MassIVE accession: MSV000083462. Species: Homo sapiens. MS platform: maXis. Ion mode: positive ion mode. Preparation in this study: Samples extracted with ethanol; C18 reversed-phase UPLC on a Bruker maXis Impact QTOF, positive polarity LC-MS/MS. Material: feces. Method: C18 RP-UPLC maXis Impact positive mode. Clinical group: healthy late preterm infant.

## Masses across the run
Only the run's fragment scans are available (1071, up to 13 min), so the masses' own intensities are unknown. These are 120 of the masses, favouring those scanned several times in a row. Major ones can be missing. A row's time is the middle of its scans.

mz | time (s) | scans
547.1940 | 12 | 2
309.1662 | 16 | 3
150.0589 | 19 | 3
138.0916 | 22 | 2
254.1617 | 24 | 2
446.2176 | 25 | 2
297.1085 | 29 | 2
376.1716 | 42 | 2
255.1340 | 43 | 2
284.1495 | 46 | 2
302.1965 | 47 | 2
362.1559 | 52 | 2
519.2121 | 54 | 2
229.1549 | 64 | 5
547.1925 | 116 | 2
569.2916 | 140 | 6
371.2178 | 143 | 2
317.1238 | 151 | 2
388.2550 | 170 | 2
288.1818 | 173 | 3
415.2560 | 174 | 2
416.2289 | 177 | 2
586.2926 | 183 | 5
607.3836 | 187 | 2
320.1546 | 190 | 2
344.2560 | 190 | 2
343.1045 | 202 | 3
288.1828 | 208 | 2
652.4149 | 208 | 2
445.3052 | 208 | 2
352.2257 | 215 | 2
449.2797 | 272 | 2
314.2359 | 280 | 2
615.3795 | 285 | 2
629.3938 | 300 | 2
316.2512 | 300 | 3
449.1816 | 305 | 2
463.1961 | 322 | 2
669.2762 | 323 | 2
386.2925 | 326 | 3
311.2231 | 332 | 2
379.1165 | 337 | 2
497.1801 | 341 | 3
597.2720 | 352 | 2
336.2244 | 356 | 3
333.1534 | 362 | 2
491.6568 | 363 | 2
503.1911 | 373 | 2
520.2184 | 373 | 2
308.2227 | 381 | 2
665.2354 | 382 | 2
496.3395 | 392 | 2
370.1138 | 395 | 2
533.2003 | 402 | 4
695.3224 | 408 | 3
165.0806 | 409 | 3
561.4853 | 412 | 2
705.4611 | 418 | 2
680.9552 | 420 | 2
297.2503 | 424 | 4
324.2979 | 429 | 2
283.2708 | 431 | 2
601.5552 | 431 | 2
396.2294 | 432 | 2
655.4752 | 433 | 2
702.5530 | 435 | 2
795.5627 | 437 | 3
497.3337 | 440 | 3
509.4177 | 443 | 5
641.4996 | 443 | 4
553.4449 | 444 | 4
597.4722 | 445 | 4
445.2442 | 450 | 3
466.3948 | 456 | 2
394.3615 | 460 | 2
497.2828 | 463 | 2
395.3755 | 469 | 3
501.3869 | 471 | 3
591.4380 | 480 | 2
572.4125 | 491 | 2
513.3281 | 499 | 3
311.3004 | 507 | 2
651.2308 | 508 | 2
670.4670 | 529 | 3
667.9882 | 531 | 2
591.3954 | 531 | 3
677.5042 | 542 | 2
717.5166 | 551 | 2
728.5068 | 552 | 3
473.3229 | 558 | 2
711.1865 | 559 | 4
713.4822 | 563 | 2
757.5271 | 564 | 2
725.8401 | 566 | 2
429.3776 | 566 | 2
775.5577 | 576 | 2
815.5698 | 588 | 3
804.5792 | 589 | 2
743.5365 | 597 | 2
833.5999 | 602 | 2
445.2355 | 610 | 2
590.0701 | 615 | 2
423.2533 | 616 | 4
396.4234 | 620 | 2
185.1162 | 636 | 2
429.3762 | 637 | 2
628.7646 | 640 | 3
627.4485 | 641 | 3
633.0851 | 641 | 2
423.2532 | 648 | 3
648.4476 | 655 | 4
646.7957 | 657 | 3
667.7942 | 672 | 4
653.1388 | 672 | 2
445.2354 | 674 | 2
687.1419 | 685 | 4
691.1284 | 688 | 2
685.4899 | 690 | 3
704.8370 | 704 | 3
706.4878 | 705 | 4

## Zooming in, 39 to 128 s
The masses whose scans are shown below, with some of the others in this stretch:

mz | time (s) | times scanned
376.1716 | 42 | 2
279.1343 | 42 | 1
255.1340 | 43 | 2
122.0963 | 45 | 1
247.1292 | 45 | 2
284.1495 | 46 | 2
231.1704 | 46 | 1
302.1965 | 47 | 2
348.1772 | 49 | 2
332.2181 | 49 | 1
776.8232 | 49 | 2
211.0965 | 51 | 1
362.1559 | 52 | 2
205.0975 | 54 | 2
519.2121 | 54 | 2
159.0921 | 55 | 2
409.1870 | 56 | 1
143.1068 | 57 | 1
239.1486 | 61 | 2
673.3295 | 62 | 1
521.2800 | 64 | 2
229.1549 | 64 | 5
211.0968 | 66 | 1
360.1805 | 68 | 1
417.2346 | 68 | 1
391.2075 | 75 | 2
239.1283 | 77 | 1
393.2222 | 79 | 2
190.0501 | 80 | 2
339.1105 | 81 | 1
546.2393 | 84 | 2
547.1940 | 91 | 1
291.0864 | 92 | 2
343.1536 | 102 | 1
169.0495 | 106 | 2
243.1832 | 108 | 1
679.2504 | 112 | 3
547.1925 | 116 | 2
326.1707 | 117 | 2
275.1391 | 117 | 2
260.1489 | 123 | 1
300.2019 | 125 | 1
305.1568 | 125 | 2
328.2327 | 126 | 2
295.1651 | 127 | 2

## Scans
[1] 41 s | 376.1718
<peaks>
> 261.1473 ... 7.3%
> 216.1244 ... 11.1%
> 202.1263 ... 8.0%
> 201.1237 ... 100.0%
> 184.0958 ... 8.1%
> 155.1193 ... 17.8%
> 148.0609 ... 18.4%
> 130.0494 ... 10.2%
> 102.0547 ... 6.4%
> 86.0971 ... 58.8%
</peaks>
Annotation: Ion C15H26N3O8+, likely [M+H]+ of C15H25N3O8; structure open.
Peaks: m/z 86.0971 C5H12N+; m/z 102.0547 C4H8NO2+; m/z 130.0494 C5H8NO3+; m/z 148.0609 C5H10NO4+; m/z 155.1193 C8H15N2O+; m/z 184.0958 C9H14NO3+; m/z 201.1237 C9H17N2O3+; m/z 216.1244 C10H18NO4+
Chance of each structure for C15H25N3O8 [M+H]+: Asp-Ile-Glu, CCC(C)C(NC(=O)C(N)CC(=O)O)C(=O)NC(CCC(=O)O)C(=O)O, p=0.11; Asp-Leu-Glu, CC(C)CC(NC(=O)C(N)CC(=O)O)C(=O)NC(CCC(=O)O)C(=O)O, p=0.09; CC(C)CC(NC(=O)CC(N)C(=O)O)C(=O)NC(CCC(=O)O)C(=O)O (in silico), p=0.04; none of these, p=0.76

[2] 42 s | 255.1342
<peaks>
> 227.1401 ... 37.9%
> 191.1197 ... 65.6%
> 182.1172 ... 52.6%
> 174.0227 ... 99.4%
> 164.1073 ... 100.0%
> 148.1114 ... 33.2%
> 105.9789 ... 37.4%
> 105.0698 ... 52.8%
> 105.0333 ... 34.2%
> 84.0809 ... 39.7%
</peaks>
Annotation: Ion formula probably C12H19N2O4+.
Peaks: m/z 84.0809 C5H10N+; m/z 105.0333 C7H5O+; m/z 105.0698 C8H9+; m/z 148.1114 C10H14N+; m/z 164.1073 C10H14NO+; m/z 182.1172 C10H16NO2+; m/z 191.1197 C11H15N2O+; m/z 227.1401 C11H19N2O3+

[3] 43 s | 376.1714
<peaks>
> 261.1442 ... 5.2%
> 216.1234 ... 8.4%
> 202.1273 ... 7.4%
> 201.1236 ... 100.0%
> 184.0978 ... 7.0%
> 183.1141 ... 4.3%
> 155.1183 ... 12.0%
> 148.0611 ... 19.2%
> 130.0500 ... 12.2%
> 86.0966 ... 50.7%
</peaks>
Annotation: Ion C15H26N3O8+, likely [M+H]+ of C15H25N3O8; structure open.
Peaks: m/z 86.0966 C5H12N+; m/z 130.0500 C5H8NO3+; m/z 148.0611 C5H10NO4+; m/z 155.1183 C8H15N2O+; m/z 183.1141 C9H15N2O2+; m/z 184.0978 C9H14NO3+; m/z 201.1236 C9H17N2O3+; m/z 216.1234 C10H18NO4+; m/z 261.1442 C11H21N2O5+
Chance of each structure for C15H25N3O8 [M+H]+: Asp-Ile-Glu, CCC(C)C(NC(=O)C(N)CC(=O)O)C(=O)NC(CCC(=O)O)C(=O)O, p=0.11; Asp-Leu-Glu, CC(C)CC(NC(=O)C(N)CC(=O)O)C(=O)NC(CCC(=O)O)C(=O)O, p=0.09; CC(C)CC(NC(=O)CC(N)C(=O)O)C(=O)NC(CCC(=O)O)C(=O)O (in silico), p=0.04; none of these, p=0.76

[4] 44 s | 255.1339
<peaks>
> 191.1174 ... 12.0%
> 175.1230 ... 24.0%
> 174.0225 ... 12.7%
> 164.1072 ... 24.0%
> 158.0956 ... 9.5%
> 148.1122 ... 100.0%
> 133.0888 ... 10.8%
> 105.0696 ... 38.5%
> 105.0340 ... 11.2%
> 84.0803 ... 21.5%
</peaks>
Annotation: Ion formula probably C12H19N2O4+.
Peaks: m/z 84.0803 C5H10N+; m/z 105.0340 C7H5O+; m/z 105.0696 C8H9+; m/z 148.1122 C10H14N+; m/z 158.0956 C11H12N+; m/z 164.1072 C10H14NO+; m/z 175.1230 C11H15N2+; m/z 191.1174 C11H15N2O+

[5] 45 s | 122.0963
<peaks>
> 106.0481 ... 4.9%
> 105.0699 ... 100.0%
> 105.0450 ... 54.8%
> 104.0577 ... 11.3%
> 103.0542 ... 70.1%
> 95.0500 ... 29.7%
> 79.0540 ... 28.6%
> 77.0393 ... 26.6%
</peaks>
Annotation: The ion is C8H12N+. Possibly formed in the source. Some main peaks are unassigned, so the spectrum may be mixed.

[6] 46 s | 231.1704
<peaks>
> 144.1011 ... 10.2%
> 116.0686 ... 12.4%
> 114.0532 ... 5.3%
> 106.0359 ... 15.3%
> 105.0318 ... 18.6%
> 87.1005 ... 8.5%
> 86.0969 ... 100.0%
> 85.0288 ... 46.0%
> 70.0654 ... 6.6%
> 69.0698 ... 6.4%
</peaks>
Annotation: [M+H]+ of C11H22N2O3; a weak lead is ValylIsoleucine, CCC(C)C(NC(=O)C(N)C(C)C)C(=O)O or something close to it. Likely class: Carboxylic acids and derivatives.
Peaks: m/z 69.0698 C5H9+; m/z 70.0654 C4H8N+; m/z 85.0288 C4H5O2+; m/z 86.0969 C5H12N+; m/z 144.1011 C7H14NO2+

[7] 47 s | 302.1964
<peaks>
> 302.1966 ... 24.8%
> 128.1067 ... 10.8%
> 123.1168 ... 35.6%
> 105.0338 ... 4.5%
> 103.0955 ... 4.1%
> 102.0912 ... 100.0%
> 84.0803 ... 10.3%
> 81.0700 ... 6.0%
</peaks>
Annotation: [M+H]+ of C15H27NO5; best candidate, uncertain: CC1(C)CC(OC(=O)CCC(=O)O)CC(C)(C)N1CCO.
Peaks: m/z 81.0700 C6H9+; m/z 84.0803 C5H10N+; m/z 102.0912 C5H12NO+; m/z 105.0338 C7H5O+; m/z 123.1168 C9H15+; m/z 128.1067 C7H14NO+; m/z 302.1966 C15H28NO5+ (precursor)
Chance of each structure for C15H27NO5 [M+H]+: CC1(C)CC(OC(=O)CCC(=O)O)CC(C)(C)N1CCO, p=0.65; CC1(C)CC(O)CC(C)(C)N1CCOC(=O)CCC(=O)O, p=0.05; CCON1C(C)(C)CC(OC(=O)CCC(=O)O)CC1(C)C, p=0.04; CC(O)N1C(C)(C)CC(OC(=O)CCC(=O)O)CC1(C)C, p=0.03; none of these, p=0.23

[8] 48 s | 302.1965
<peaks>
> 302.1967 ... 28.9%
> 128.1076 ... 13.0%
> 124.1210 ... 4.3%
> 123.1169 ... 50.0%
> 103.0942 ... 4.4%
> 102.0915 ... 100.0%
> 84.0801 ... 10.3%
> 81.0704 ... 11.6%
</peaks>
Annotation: [M+H]+ of C15H27NO5; best candidate, uncertain: CC1(C)CC(OC(=O)CCC(=O)O)CC(C)(C)N1CCO.
Peaks: m/z 81.0704 C6H9+; m/z 84.0801 C5H10N+; m/z 102.0915 C5H12NO+; m/z 123.1169 C9H15+; m/z 128.1076 C7H14NO+; m/z 302.1967 C15H28NO5+ (precursor)
Chance of each structure for C15H27NO5 [M+H]+: CC1(C)CC(OC(=O)CCC(=O)O)CC(C)(C)N1CCO, p=0.64; CC1(C)CC(O)CC(C)(C)N1CCOC(=O)CCC(=O)O, p=0.05; CCON1C(C)(C)CC(OC(=O)CCC(=O)O)CC1(C)C, p=0.04; CC(O)N1C(C)(C)CC(OC(=O)CCC(=O)O)CC1(C)C, p=0.03; none of these, p=0.24

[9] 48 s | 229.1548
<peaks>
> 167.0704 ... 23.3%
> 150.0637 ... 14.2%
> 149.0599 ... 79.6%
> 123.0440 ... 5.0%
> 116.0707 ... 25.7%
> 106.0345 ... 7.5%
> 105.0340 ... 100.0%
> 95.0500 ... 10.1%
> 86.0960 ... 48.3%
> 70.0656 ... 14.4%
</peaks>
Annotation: Ion formula probably C11H21N2O3+. Likely class: Carboxylic acids and derivatives.
Peaks: m/z 70.0656 C4H8N+; m/z 86.0960 C5H12N+; m/z 95.0500 C6H7O+; m/z 105.0340 C7H5O+; m/z 116.0707 C5H10NO2+; m/z 123.0440 C7H7O2+

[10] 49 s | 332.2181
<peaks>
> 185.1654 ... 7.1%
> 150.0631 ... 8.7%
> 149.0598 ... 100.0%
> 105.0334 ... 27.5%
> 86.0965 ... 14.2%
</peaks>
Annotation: Ion C15H30N3O5+, likely [M+H]+ of C15H29N3O5; structure open. A better scan would help confirm this.
Peaks: m/z 86.0965 C5H12N+; m/z 105.0334 C7H5O+; m/z 149.0598 C9H9O2+; m/z 185.1654 C10H21N2O+

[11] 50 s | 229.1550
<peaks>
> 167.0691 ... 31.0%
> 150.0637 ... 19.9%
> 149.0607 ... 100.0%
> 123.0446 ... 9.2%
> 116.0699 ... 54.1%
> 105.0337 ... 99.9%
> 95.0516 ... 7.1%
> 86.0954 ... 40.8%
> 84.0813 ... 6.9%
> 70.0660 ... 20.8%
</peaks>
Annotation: Ion formula probably C11H21N2O3+.
Peaks: m/z 70.0660 C4H8N+; m/z 84.0813 C5H10N+; m/z 86.0954 C5H12N+; m/z 105.0337 C7H5O+; m/z 116.0699 C5H10NO2+; m/z 123.0446 C7H7O2+

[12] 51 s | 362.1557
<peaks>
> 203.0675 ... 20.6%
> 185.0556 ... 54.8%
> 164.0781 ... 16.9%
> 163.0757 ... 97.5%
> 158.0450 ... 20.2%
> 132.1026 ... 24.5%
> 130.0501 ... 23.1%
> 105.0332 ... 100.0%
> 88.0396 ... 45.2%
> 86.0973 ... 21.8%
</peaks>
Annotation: Ion formula probably C14H24N3O8+.
Peaks: m/z 86.0973 C5H12N+; m/z 88.0396 C3H6NO2+; m/z 105.0332 C7H5O+; m/z 130.0501 C5H8NO3+; m/z 132.1026 C6H14NO2+; m/z 158.0450 C6H8NO4+; m/z 163.0757 C10H11O2+; m/z 185.0556 C7H9N2O4+; m/z 203.0675 C7H11N2O5+
Chance of each structure for C14H23N3O8 [M+H]+: Asp-Asp-Ile, CCC(C)C(NC(=O)C(CC(=O)O)NC(=O)C(N)CC(=O)O)C(=O)O, p=0.15; Asp-Asp-Leu, CC(C)CC(NC(=O)C(CC(=O)O)NC(=O)C(N)CC(=O)O)C(=O)O, p=0.13; none of these, p=0.72

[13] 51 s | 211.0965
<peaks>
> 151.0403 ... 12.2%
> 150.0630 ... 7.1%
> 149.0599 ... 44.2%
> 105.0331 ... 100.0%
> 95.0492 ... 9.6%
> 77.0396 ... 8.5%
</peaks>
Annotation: [M+H]+ of C11H14O4, probably 2-(2-Hydroxyethoxy)ethyl benzoate, O=C(OCCOCCO)c1ccccc1. Likely class: Benzene and substituted derivatives.
Peaks: m/z 77.0396 C6H5+ phenyl; m/z 95.0492 C6H7O+; m/z 105.0331 C7H5O+ benzoyl; m/z 149.0599 C9H9O2+; m/z 151.0403 C8H7O3+
Chance of each structure for C11H14O4 [M+H]+: 2-(2-Hydroxyethoxy)ethyl benzoate, O=C(OCCOCCO)c1ccccc1, p=0.73; none of these, p=0.27

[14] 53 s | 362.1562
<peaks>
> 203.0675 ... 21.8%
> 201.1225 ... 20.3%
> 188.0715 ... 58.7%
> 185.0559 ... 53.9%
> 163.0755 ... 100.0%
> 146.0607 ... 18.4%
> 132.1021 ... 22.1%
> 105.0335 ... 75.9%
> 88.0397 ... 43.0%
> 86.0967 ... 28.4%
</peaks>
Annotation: Ion formula probably C14H24N3O8+.
Peaks: m/z 86.0967 C5H12N+; m/z 88.0397 C3H6NO2+; m/z 105.0335 C7H5O+; m/z 132.1021 C6H14NO2+; m/z 146.0607 C9H8NO+; m/z 163.0755 C10H11O2+; m/z 185.0559 C7H9N2O4+; m/z 188.0715 C11H10NO2+; m/z 201.1225 C9H17N2O3+; m/z 203.0675 C7H11N2O5+
Chance of each structure for C14H23N3O8 [M+H]+: Asp-Asp-Ile, CCC(C)C(NC(=O)C(CC(=O)O)NC(=O)C(N)CC(=O)O)C(=O)O, p=0.15; Asp-Asp-Leu, CC(C)CC(NC(=O)C(CC(=O)O)NC(=O)C(N)CC(=O)O)C(=O)O, p=0.13; none of these, p=0.72

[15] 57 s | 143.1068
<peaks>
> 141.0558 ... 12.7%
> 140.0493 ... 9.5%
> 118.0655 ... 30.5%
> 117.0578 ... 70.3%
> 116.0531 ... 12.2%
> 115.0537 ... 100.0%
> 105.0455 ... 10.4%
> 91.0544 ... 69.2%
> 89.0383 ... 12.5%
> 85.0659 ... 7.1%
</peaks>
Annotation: Ion formula probably C8H15O2+. Some main peaks are unassigned, so the spectrum may be mixed.

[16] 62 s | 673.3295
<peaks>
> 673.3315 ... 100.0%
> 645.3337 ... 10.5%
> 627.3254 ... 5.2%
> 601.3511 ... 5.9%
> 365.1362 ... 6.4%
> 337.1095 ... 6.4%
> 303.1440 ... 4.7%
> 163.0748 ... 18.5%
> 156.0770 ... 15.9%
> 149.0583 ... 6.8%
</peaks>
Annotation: Losses from the precursor: CO to 645.3337, CH2O2 to 627.3254. Ranked ion formulas (unconfirmed): C30H49N4O13+ 0.20.

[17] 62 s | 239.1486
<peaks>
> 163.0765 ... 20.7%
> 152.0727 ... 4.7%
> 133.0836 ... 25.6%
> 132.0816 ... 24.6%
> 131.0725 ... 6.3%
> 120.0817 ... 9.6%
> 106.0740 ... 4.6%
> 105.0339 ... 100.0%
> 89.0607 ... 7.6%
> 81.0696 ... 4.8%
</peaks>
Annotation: Ion formula probably C10H23O6+. Another ion of the same compound would help confirm this.
Peaks: m/z 81.0696 C6H9+; m/z 89.0607 C4H9O2+; m/z 105.0339 C7H5O+

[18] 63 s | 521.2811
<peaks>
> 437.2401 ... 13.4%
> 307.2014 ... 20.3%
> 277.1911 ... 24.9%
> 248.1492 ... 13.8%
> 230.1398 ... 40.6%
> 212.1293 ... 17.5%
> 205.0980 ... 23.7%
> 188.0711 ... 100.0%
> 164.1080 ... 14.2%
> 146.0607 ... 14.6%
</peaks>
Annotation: Ion C22H41N4O10+, likely [M+H]+ of C22H40N4O10; structure open. A better scan would help confirm this.
Peaks: m/z 146.0607 C9H8NO+; m/z 164.1080 C10H14NO+; m/z 188.0711 C11H10NO2+; m/z 205.0980 C11H13N2O2+; m/z 212.1293 C11H18NO3+; m/z 230.1398 C11H20NO4+; m/z 248.1492 C11H22NO5+; m/z 277.1911 C16H25N2O2+

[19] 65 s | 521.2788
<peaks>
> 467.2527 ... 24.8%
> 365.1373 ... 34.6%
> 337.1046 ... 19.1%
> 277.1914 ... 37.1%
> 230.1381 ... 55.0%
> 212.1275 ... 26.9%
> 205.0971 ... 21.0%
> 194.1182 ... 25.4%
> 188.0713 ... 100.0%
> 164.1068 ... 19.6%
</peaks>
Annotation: Ion C22H41N4O10+, likely [M+H]+ of C22H40N4O10; structure open. A better scan would help confirm this.
Peaks: m/z 164.1068 C10H14NO+; m/z 188.0713 C11H10NO2+; m/z 194.1182 C11H16NO2+; m/z 205.0971 C11H13N2O2+; m/z 212.1275 C11H18NO3+; m/z 230.1381 C11H20NO4+; m/z 277.1914 C16H25N2O2+; m/z 467.2527 C22H35N4O7+

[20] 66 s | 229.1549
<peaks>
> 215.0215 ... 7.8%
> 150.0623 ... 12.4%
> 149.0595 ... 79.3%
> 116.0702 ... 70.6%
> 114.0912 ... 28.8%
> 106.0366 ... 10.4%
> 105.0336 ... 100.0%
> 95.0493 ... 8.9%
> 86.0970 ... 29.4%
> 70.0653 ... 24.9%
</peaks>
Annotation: Ion formula probably C11H21N2O3+. Likely class: Carboxylic acids and derivatives.
Peaks: m/z 70.0653 C4H8N+; m/z 86.0970 C5H12N+; m/z 95.0493 C6H7O+; m/z 105.0336 C7H5O+; m/z 114.0912 C6H12NO+; m/z 116.0702 C5H10NO2+

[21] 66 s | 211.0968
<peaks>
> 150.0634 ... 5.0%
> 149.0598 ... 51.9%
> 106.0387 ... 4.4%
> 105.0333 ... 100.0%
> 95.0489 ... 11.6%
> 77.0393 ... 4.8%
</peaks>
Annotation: [M+H]+ of C11H14O4, probably 2-(2-Hydroxyethoxy)ethyl benzoate, O=C(OCCOCCO)c1ccccc1. Likely class: Benzene and substituted derivatives.
Peaks: m/z 77.0393 C6H5+ phenyl; m/z 95.0489 C6H7O+; m/z 105.0333 C7H5O+ benzoyl; m/z 149.0598 C9H9O2+
Chance of each structure for C11H14O4 [M+H]+: 2-(2-Hydroxyethoxy)ethyl benzoate, O=C(OCCOCCO)c1ccccc1, p=0.75; none of these, p=0.25

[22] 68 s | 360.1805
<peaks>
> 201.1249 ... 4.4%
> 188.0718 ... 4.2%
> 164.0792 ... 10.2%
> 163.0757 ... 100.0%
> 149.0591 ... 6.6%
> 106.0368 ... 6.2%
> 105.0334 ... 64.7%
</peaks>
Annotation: [M+NH4]+ of C20H22O5; best candidate, uncertain: Di(propylene glycol) dibenzoate, CC(COCC(C)OC(=O)c1ccccc1)OC(=O)c1ccccc1. Likely class: Benzene and substituted derivatives.
Peaks: m/z 105.0334 C7H5O+; m/z 149.0591 C9H9O2+; m/z 163.0757 C10H11O2+; m/z 188.0718 C11H10NO2+
Chance of each structure for C20H22O5 [M+NH4]+: Di(propylene glycol) dibenzoate, CC(COCC(C)OC(=O)c1ccccc1)OC(=O)c1ccccc1, p=0.62; 2-(2-benzoyloxypropoxy)propyl benzoate, CC(COC(=O)c1ccccc1)OCC(C)OC(=O)c1ccccc1, p=0.14; 2-(1-benzoyloxypropan-2-yloxy)propyl benzoate, CC(COC(=O)c1ccccc1)OC(C)COC(=O)c1ccccc1, p=0.06; 3-(3-benzoyloxypropoxy)propyl benzoate, O=C(OCCCOCCCOC(=O)c1ccccc1)c1ccccc1, p=0.04; none of these, p=0.14

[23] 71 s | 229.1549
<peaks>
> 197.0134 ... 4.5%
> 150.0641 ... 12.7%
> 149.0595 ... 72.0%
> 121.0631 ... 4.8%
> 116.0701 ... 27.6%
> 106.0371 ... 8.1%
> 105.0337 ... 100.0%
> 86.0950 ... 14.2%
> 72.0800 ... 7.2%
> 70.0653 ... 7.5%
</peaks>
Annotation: Ion formula probably C11H21N2O3+. Likely class: Carboxylic acids and derivatives.
Peaks: m/z 70.0653 C4H8N+; m/z 72.0800 C4H10N+; m/z 86.0950 C5H12N+; m/z 105.0337 C7H5O+; m/z 116.0701 C5H10NO2+

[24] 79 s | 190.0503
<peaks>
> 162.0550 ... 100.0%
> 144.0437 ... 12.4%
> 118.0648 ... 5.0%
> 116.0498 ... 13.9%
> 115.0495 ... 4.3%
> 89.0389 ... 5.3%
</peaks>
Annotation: [M+H]+ of C10H7NO3, probably Kynurenic acid, O=C(O)c1cc(=O)c2ccccc2[nH]1. Likely class: Quinolines and derivatives.
Peaks: m/z 89.0389 C7H5+; m/z 116.0498 C8H6N+; m/z 118.0648 C8H8N+; m/z 144.0437 C9H6NO+; m/z 162.0550 C9H8NO2+
Chance of each structure for C10H7NO3 [M+H]+: Kynurenic acid, O=C(O)c1cc(=O)c2ccccc2[nH]1, p=0.78; 8-hydroxy-2-quinolinecarboxylic acid, O=C(O)c1ccc2cccc(O)c2n1, p=0.05; none of these, p=0.17

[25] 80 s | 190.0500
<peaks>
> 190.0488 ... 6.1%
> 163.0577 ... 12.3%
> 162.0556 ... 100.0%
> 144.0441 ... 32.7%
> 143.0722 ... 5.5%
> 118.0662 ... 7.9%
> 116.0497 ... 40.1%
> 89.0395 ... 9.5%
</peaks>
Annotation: [M+H]+ of C10H7NO3, probably Kynurenic acid, O=C(O)c1cc(=O)c2ccccc2[nH]1.
Peaks: m/z 89.0395 C7H5+; m/z 116.0497 C8H6N+; m/z 118.0662 C8H8N+; m/z 144.0441 C9H6NO+; m/z 162.0556 C9H8NO2+; m/z 190.0488 C10H8NO3+ (precursor)
Chance of each structure for C10H7NO3 [M+H]+: Kynurenic acid, O=C(O)c1cc(=O)c2ccccc2[nH]1, p=0.79; 8-hydroxy-2-quinolinecarboxylic acid, O=C(O)c1ccc2cccc(O)c2n1, p=0.05; none of these, p=0.16

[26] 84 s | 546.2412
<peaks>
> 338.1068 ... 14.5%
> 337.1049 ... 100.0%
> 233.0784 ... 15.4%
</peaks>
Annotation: Ranked ion formulas (unconfirmed): C25H42NO8P2+ 0.11.

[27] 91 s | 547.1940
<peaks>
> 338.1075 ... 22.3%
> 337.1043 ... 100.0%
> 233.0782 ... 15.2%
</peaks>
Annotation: Ranked ion formulas (unconfirmed): C26H31N2O11+ 0.10.

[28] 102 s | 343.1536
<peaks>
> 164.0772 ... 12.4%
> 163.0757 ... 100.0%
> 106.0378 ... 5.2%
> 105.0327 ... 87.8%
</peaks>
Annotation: [M+H]+ of C20H22O5; best candidate, uncertain: Di(propylene glycol) dibenzoate, CC(COCC(C)OC(=O)c1ccccc1)OC(=O)c1ccccc1.
Peaks: m/z 105.0327 C7H5O+; m/z 163.0757 C10H11O2+
Chance of each structure for C20H22O5 [M+H]+: Di(propylene glycol) dibenzoate, CC(COCC(C)OC(=O)c1ccccc1)OC(=O)c1ccccc1, p=0.61; 2-(2-benzoyloxypropoxy)propyl benzoate, CC(COC(=O)c1ccccc1)OCC(C)OC(=O)c1ccccc1, p=0.11; 3-(3-benzoyloxypropoxy)propyl benzoate, O=C(OCCCOCCCOC(=O)c1ccccc1)c1ccccc1, p=0.10; 2-(1-benzoyloxypropan-2-yloxy)propyl benzoate, CC(COC(=O)c1ccccc1)OC(C)COC(=O)c1ccccc1, p=0.09; none of these, p=0.09

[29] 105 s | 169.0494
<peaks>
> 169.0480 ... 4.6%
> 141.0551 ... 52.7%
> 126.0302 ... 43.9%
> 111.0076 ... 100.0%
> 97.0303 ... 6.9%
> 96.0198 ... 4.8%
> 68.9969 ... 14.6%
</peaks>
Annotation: [M+H]+ of C8H8O4; best candidate, uncertain: 2,6-Dimethoxyquinone, COC1=CC(=O)C=C(OC)C1=O. Likely class: Organooxygen compounds.
Peaks: m/z 68.9969 C3HO2+; m/z 97.0303 C5H5O2+; m/z 111.0076 C5H3O3+; m/z 141.0551 C7H9O3+; m/z 169.0480 C8H9O4+ (precursor)
Chance of each structure for C8H8O4 [M+H]+: 2,6-Dimethoxyquinone, COC1=CC(=O)C=C(OC)C1=O, p=0.59; 2,5-Dimethoxy-1,4-benzoquinone, COC1=CC(=O)C(OC)=CC1=O, p=0.14; 4,5-dimethoxycyclohexa-3,5-diene-1,2-dione, COC1=CC(=O)C(=O)C=C1OC, p=0.05; 3,5-dimethoxycyclohexa-3,5-diene-1,2-dione, COC1=CC(=O)C(=O)C(OC)=C1, p=0.04; none of these, p=0.18

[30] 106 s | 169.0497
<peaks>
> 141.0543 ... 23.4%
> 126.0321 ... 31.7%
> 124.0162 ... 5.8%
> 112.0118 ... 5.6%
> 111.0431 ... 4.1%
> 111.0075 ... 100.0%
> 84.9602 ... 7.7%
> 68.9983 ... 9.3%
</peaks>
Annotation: [M+H]+ of C8H8O4; best candidate, uncertain: 2,6-Dimethoxyquinone, COC1=CC(=O)C=C(OC)C1=O. Likely class: Organooxygen compounds.
Peaks: m/z 68.9983 C3HO2+; m/z 111.0075 C5H3O3+; m/z 111.0431 C6H7O2+; m/z 141.0543 C7H9O3+
Chance of each structure for C8H8O4 [M+H]+: 2,6-Dimethoxyquinone, COC1=CC(=O)C=C(OC)C1=O, p=0.60; 2,5-Dimethoxy-1,4-benzoquinone, COC1=CC(=O)C(OC)=CC1=O, p=0.14; 4,5-dimethoxycyclohexa-3,5-diene-1,2-dione, COC1=CC(=O)C(=O)C=C1OC, p=0.05; 3,5-dimethoxycyclohexa-3,5-diene-1,2-dione, COC1=CC(=O)C(=O)C(OC)=C1, p=0.04; none of these, p=0.17

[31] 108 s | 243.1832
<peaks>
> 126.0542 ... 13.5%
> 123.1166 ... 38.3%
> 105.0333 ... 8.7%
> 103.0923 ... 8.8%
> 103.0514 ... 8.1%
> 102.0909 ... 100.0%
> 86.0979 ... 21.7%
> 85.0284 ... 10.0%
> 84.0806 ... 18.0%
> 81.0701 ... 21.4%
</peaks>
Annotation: Low-mass fragments fit 86.0979 C5H12N+, 84.0806 C5H10N+. Possible markers: 86.0979 (leucine or isoleucine immonium), 84.0806 (lysine or pipecolate immonium). Ranked ion formulas (unconfirmed): C11H23N4O2+ 0.10.

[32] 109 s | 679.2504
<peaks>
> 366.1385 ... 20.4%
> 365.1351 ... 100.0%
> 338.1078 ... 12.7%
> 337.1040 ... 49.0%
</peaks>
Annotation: Ranked ion formulas (unconfirmed): C29H43O18+ 0.08.

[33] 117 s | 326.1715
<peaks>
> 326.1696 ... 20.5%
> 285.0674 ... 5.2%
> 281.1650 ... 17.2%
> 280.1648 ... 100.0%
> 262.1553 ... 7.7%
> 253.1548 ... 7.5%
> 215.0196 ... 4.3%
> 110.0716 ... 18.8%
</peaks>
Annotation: Ion C15H24N3O5+, likely [M+H]+ of C15H23N3O5; structure open. Likely class: Carboxylic acids and derivatives.
Peaks: m/z 110.0716 C5H8N3+; m/z 253.1548 C13H21N2O3+; m/z 262.1553 C14H20N3O2+; m/z 280.1648 C14H22N3O3+; m/z 326.1696 C15H24N3O5+ (precursor)
Chance of each structure for C15H23N3O5 [M+H]+: O=C(O)CCCCCCCC(=O)NC(Cc1cnc[nH]1)C(=O)O (in silico), p=0.20; none of these, p=0.80

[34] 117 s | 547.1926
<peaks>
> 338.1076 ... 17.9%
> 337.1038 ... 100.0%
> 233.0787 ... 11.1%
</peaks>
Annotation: Ranked ion formulas (unconfirmed): C26H31N2O11+ 0.11.

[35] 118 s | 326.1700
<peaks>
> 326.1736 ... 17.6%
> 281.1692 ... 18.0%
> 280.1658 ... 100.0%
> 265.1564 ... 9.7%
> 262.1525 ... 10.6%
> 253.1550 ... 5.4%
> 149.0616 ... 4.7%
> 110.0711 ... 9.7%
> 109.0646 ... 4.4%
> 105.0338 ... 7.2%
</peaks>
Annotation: Ion C15H24N3O5+, likely [M+H]+ of C15H23N3O5; structure open. Likely class: Carboxylic acids and derivatives.
Peaks: m/z 105.0338 C7H5O+; m/z 109.0646 C7H9O+; m/z 110.0711 C5H8N3+; m/z 149.0616 C9H9O2+; m/z 253.1550 C13H21N2O3+; m/z 265.1564 C14H21N2O3+; m/z 280.1658 C14H22N3O3+; m/z 326.1736 C15H24N3O5+ (precursor)
Chance of each structure for C15H23N3O5 [M+H]+: O=C(O)CCCCCCCC(=O)NC(Cc1cnc[nH]1)C(=O)O (in silico), p=0.20; none of these, p=0.80

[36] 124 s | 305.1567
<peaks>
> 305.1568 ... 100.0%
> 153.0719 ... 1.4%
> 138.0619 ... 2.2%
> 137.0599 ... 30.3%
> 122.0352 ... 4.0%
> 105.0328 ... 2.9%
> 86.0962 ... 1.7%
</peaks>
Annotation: [M+Na]+ of C12H26O7, probably Hexaethylene glycol, OCCOCCOCCOCCOCCOCCO. Another ion of the same compound would help confirm this.
Peaks: m/z 137.0599 C8H9O2+; m/z 305.1568 C12H26NaO7+ (precursor)

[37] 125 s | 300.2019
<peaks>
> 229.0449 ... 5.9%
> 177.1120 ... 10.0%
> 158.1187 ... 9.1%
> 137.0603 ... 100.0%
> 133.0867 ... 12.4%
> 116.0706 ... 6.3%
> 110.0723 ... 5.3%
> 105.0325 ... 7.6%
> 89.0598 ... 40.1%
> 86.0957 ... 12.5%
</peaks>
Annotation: Elutes with scan 36, and together they fit one molecule, C12H26O7, as [M+Na]+ there and [M+NH4]+ here. Best structure, with high confidence: Hexaethylene glycol, OCCOCCOCCOCCOCCOCCO (C12H26O7, [M+NH4]+). Likely class: Organooxygen compounds.
Peaks: m/z 89.0598 C4H9O2+; m/z 105.0325 C7H5O+; m/z 133.0867 C6H13O3+; m/z 137.0603 C8H9O2+; m/z 158.1187 C8H16NO2+
Chance of each structure for C12H26O7 [M+NH4]+: Hexaethylene glycol, OCCOCCOCCOCCOCCOCCO, p=0.92; none of these, p=0.08

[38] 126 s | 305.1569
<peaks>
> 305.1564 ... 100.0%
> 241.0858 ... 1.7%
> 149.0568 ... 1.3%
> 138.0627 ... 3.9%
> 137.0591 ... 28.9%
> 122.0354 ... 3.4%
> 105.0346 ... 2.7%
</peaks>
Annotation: [M+Na]+ of C12H26O7, probably Hexaethylene glycol, OCCOCCOCCOCCOCCOCCO. Another ion of the same compound would help confirm this.
Peaks: m/z 105.0346 C7H5O+; m/z 305.1564 C12H26NaO7+ (precursor)

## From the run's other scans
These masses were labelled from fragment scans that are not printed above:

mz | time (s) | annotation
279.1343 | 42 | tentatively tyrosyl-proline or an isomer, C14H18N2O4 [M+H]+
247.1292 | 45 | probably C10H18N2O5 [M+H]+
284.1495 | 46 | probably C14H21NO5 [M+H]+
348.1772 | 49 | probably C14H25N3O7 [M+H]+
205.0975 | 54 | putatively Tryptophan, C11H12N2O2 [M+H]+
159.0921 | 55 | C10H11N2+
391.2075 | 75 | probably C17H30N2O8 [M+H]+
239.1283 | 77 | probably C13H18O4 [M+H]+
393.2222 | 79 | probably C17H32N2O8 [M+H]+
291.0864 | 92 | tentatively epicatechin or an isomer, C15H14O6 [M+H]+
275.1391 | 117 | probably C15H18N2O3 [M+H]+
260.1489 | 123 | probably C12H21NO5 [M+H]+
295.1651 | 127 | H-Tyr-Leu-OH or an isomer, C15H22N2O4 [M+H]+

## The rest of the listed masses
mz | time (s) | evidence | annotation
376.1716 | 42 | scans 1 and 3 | probably C15H25N3O8 [M+H]+
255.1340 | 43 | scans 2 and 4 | tentatively C12H19N2O4+
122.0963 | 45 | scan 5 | probably C8H12N+ (the spectrum may be mixed)
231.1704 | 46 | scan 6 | tentatively ValylIsoleucine or an isomer, C11H22N2O3 [M+H]+
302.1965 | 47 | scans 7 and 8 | tentatively CC1(C)CC(OC(=O)CCC(=O)O)CC(C)(C)N1CCO, C15H27NO5 [M+H]+, usually a lab contaminant
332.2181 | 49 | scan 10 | probably C15H29N3O5 [M+H]+
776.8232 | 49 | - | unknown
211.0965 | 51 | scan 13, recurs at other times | likely 2-(2-Hydroxyethoxy)ethyl benzoate, C11H14O4 [M+H]+, usually a lab contaminant (perhaps background, or a peak's tail)
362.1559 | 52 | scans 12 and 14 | tentatively C14H24N3O8+
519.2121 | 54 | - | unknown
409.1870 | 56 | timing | probably [2M+H]+ of the molecule that gives 205.0975 (putatively Tryptophan)
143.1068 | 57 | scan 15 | tentatively C8H15O2+ (the spectrum may be mixed)
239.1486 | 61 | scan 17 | tentatively C10H23O6+
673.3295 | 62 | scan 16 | unknown
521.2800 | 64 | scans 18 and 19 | probably C22H40N4O10 [M+H]+
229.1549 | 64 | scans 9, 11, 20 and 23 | tentatively C11H21N2O3+
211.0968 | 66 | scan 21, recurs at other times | likely 2-(2-Hydroxyethoxy)ethyl benzoate, C11H14O4 [M+H]+, usually a lab contaminant (perhaps background, or a peak's tail)
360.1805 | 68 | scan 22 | tentatively Di(propylene glycol) dibenzoate, C20H22O5 [M+NH4]+, usually a lab contaminant
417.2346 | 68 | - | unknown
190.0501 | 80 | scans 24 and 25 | likely Kynurenic acid, C10H7NO3 [M+H]+
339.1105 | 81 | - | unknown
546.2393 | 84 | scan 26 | unknown
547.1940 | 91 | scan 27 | unknown
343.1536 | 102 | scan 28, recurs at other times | tentatively Di(propylene glycol) dibenzoate, C20H22O5 [M+H]+, usually a lab contaminant (perhaps background, or a peak's tail)
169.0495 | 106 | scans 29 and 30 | tentatively 2,6-Dimethoxyquinone, C8H8O4 [M+H]+
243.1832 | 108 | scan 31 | unknown
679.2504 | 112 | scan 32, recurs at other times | unknown (perhaps background, or a peak's tail)
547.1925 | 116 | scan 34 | unknown
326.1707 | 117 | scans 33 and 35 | probably C15H23N3O5 [M+H]+
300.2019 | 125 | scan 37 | Hexaethylene glycol, C12H26O7 [M+NH4]+, usually a lab contaminant
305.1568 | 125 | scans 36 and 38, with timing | probably [M+Na]+ of the molecule that gives 300.2019 (Hexaethylene glycol), usually a lab contaminant
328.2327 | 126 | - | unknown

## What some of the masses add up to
- At 54 s, 2 masses probably come from one molecule, putatively Tryptophan (C11H12N2O2): 205.0975 [M+H]+ and 409.1870 [2M+H]+.
- At 125 s, 2 masses probably come from one molecule, Hexaethylene glycol (C12H26O7), usually a lab contaminant: 300.2019 [M+NH4]+ and 305.1568 [M+Na]+.